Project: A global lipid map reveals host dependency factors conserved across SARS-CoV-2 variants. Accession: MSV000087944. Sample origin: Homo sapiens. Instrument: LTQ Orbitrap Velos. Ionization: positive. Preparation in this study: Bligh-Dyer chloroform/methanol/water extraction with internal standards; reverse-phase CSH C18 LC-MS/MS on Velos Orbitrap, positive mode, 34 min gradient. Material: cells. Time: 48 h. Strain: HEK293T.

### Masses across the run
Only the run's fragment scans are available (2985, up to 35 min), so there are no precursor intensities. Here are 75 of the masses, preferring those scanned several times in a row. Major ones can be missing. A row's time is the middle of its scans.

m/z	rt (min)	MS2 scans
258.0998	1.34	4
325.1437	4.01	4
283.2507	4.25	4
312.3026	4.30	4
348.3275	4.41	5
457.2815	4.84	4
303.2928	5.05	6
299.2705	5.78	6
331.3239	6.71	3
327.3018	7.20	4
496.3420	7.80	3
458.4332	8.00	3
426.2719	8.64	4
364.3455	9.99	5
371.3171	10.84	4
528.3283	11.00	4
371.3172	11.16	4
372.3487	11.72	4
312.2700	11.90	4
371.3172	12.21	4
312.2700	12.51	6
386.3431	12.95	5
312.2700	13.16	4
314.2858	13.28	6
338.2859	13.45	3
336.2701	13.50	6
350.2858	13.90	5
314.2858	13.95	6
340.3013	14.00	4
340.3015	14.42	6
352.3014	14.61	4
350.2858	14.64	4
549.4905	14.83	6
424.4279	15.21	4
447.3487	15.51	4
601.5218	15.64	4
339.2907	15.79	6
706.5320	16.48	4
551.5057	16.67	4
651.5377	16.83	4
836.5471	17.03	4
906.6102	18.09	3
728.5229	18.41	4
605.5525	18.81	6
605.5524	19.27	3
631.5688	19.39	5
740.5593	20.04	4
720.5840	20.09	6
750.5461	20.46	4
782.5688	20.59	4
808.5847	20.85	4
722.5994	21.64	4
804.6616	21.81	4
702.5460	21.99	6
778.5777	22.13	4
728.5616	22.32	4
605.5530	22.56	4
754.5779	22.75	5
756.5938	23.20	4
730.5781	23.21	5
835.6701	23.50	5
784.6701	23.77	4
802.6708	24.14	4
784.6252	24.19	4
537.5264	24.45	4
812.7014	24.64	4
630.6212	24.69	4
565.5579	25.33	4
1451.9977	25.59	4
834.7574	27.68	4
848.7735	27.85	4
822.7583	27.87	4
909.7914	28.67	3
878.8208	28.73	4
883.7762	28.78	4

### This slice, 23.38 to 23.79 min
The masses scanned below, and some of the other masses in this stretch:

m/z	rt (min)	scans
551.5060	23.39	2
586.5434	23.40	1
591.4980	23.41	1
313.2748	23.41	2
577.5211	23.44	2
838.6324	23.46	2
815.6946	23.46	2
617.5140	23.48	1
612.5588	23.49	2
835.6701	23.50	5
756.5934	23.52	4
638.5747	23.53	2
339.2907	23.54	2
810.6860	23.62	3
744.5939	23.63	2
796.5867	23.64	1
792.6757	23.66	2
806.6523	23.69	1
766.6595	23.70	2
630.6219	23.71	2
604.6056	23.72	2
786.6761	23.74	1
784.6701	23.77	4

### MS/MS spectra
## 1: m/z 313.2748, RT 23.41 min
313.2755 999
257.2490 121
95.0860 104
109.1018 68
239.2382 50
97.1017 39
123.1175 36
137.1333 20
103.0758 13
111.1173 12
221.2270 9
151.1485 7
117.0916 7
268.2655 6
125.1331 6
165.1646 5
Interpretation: The ion is C19H37O3+. Likely class: Glycerolipids.
Peak formulas, by exact mass: m/z 313.2755 precursor; m/z 257.2490 C16H33O2+ (loss of C3H4O); m/z 239.2382 C16H31O+ (loss of C3H6O2); m/z 221.2270 C16H29+ (loss of C3H8O3); m/z 165.1646 C12H21+; m/z 151.1485 C11H19+; m/z 137.1333 C10H17+; m/z 125.1331 C9H17+; m/z 123.1175 C9H15+; m/z 117.0916 C6H13O2+; m/z 111.1173 C8H15+; m/z 109.1018 C8H13+; m/z 103.0758 C5H11O2+; m/z 97.1017 C7H13+; m/z 95.0860 C7H11+

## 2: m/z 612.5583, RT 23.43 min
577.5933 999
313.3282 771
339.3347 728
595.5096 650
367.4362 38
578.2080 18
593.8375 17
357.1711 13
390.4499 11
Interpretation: The ion is C37H74NO5+. A better scan would help confirm this. Some main peaks are unassigned, so the spectrum may be mixed.

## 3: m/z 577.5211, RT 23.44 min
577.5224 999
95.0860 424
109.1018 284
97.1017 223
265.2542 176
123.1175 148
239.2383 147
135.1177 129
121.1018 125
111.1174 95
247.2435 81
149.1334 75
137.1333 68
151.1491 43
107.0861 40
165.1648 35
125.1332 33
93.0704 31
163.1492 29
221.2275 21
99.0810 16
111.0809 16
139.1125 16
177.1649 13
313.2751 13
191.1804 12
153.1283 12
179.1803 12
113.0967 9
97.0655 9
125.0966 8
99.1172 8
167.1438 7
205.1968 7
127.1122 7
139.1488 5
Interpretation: The ion is C37H69O4+. Likely class: Glycerolipids.
Peak formulas, by exact mass: m/z 577.5224 precursor; m/z 265.2542 C18H33O+; m/z 247.2435 C18H31+; m/z 239.2383 C16H31O+; m/z 221.2275 C16H29+; m/z 165.1648 C12H21+; m/z 163.1492 C12H19+; m/z 151.1491 C11H19+; m/z 149.1334 C11H17+; m/z 137.1333 C10H17+; m/z 135.1177 C10H15+; m/z 125.1332 C9H17+; m/z 123.1175 C9H15+; m/z 121.1018 C9H13+; m/z 111.1174 C8H15+; m/z 109.1018 C8H13+; m/z 107.0861 C8H11+; m/z 97.1017 C7H13+; m/z 95.0860 C7H11+; m/z 93.0704 C7H9+

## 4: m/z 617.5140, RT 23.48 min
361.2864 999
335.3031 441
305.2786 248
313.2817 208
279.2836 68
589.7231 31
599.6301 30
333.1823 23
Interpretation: The ion is C37H70NaO5+. Another ion of the same compound would help confirm this.

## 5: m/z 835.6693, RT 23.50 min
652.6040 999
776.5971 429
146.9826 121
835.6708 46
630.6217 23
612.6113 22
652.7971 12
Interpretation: [M+Na]+ of SM 42:2;O2, C47H93N2O6P.
Peak formulas, by exact mass: m/z 835.6708 precursor; m/z 776.5971 C44H84NNaO6P+ (loss of C3H9N); m/z 146.9826 C2H5NaO4P+

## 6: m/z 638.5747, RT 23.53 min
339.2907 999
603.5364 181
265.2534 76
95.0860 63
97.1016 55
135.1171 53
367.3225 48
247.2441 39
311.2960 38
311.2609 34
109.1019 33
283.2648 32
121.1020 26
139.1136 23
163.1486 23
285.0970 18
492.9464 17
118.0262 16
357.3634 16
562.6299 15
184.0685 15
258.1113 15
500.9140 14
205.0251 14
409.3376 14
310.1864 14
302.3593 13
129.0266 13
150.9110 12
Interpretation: Level 3: DG 18:1_18:1 | C39H72O5 | [M+NH4]+.
Peak formulas, by exact mass: m/z 603.5364 C39H71O4+ (loss of H2O + NH3); m/z 367.3225 C23H43O3+; m/z 339.2907 C21H39O3+; m/z 265.2534 C18H33O+; m/z 135.1171 C10H15+; m/z 97.1016 C7H13+; m/z 95.0860 C7H11+

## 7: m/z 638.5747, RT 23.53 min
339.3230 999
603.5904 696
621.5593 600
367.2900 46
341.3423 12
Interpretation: The ion is C39H76NO5+. A better scan would help confirm this. Some main peaks are unassigned, so the spectrum may be mixed.

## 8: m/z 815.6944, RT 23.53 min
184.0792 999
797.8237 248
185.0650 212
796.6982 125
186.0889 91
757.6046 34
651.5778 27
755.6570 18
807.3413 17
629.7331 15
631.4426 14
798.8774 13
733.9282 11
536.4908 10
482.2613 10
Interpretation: Ion formula probably C47H94N2O6P+. The selected precursor is its M+2 isotope peak.

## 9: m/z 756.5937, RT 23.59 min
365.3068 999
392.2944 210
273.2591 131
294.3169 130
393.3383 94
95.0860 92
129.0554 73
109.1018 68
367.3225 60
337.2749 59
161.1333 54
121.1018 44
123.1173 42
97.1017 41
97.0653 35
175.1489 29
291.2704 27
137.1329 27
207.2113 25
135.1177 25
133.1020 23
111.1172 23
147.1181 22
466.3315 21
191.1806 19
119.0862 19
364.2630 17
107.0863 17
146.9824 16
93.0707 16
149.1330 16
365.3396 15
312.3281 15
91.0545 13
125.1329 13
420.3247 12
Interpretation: The ion is C43H83NO7P+. Likely class: Glycerophospholipids.
Peak formulas, by exact mass: m/z 393.3383 C25H45O3+; m/z 392.2944 C20H43NO4P+; m/z 367.3225 C23H43O3+; m/z 365.3068 C23H41O3+; m/z 337.2749 C21H37O3+; m/z 294.3169 C20H40N+; m/z 273.2591 C20H33+; m/z 161.1333 C12H17+; m/z 129.0554 C6H9O3+; m/z 123.1173 C9H15+; m/z 121.1018 C9H13+; m/z 109.1018 C8H13+; m/z 97.1017 C7H13+; m/z 95.0860 C7H11+

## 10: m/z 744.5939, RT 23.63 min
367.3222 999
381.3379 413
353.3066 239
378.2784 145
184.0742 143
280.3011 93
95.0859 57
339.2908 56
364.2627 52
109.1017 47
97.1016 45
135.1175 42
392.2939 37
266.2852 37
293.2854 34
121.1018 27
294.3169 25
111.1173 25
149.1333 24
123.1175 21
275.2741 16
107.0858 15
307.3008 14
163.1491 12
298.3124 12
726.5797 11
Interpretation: Likely formula C42H82NO7P ([M+H]+, ion C42H83NO7P+). Likely class: Glycerophospholipids.
Peak formulas, by exact mass: m/z 381.3379 C24H45O3+; m/z 378.2784 C19H41NO4P+; m/z 367.3222 C23H43O3+; m/z 364.2627 C18H39NO4P+; m/z 353.3066 C22H41O3+; m/z 339.2908 C21H39O3+; m/z 280.3011 C19H38N+; m/z 184.0742 C5H15NO4P+; m/z 135.1175 C10H15+; m/z 109.1017 C8H13+; m/z 97.1016 C7H13+; m/z 95.0859 C7H11+

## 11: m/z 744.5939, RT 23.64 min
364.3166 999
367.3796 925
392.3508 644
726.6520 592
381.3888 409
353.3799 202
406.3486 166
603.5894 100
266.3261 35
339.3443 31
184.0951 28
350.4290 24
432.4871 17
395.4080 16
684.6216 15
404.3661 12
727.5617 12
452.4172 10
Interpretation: Ion formula probably C42H83NO7P+. A better scan would help confirm this. Some main peaks are unassigned, so the spectrum may be mixed.

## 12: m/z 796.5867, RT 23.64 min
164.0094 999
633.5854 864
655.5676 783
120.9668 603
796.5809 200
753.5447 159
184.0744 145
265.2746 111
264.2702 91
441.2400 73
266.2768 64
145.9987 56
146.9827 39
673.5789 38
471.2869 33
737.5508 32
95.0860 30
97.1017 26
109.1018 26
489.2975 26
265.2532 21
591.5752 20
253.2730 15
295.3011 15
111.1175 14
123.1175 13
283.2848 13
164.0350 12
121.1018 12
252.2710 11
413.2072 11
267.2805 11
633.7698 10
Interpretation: Ion formula probably C43H84NNaO8P+. Likely class: Glycerophospholipids.
Peak formulas, by exact mass: m/z 796.5809 precursor; m/z 753.5447 C41H79NaO8P+ (loss of C2H5N); m/z 655.5676 C41H76NaO4+; m/z 633.5854 C41H77O4+; m/z 441.2400 C21H39NaO6P+; m/z 264.2702 C18H34N+; m/z 164.0094 C2H8NNaO4P+; m/z 145.9987 C2H6NNaO3P+

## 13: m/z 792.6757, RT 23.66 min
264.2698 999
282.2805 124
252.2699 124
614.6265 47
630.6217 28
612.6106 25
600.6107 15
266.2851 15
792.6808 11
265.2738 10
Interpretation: Likely the lipid HexCer 42:2;O2 (C48H91NO8, [M+H-H2O]+).
Peak formulas, by exact mass: m/z 792.6808 precursor; m/z 614.6265 C42H80NO+; m/z 282.2805 C18H36NO+; m/z 264.2698 C18H34N+; m/z 252.2699 C17H34N+

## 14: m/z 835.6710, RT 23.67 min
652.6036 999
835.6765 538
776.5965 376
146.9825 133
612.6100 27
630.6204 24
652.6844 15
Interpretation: [M+Na]+ of SM 42:2;O2, C47H93N2O6P.
Peak formulas, by exact mass: m/z 835.6765 precursor; m/z 776.5965 C44H84NNaO6P+ (loss of C3H9N); m/z 652.6036 C42H79NNaO2+; m/z 146.9825 C2H5NaO4P+

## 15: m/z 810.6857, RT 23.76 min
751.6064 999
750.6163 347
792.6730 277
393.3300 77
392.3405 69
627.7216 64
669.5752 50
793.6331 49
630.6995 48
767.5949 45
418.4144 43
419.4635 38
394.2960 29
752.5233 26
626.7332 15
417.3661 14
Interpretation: Ion formula probably C48H92NO8+. A better scan would help confirm this.

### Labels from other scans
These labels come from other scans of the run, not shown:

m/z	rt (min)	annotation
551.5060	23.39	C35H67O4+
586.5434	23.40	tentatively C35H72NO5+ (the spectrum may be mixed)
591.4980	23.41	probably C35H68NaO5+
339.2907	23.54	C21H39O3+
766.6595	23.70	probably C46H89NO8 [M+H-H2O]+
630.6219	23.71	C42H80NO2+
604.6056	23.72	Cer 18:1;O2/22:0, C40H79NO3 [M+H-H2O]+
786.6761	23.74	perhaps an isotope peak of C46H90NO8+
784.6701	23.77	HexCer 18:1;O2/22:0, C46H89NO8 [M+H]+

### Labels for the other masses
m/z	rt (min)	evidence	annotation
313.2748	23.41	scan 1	C19H37O3+
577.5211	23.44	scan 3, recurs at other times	C37H69O4+ (perhaps background, or a peak's tail)
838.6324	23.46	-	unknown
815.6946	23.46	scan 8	perhaps an isotope peak of C47H94N2O6P+
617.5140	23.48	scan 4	probably C37H70NaO5+
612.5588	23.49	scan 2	probably C37H74NO5+ (the spectrum may be mixed)
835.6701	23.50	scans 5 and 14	SM 42:2;O2, C47H93N2O6P [M+Na]+
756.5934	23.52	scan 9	C43H83NO7P+
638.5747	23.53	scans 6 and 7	DG 18:1_18:1, C39H72O5 [M+NH4]+
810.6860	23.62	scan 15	tentatively C48H92NO8+
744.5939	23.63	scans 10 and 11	probably C42H82NO7P [M+H]+
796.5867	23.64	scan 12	tentatively C43H84NNaO8P+
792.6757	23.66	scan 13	likely HexCer 42:2;O2, C48H91NO8 [M+H-H2O]+
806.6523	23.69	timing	probably [M+Na]+ of the molecule that gives 784.6701 (HexCer 18:1;O2/22:0)

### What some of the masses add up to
- At 23.77 min, 2 masses probably come from one molecule, HexCer 18:1;O2/22:0 (C46H89NO8): 784.6701 [M+H]+ and 806.6523 [M+Na]+.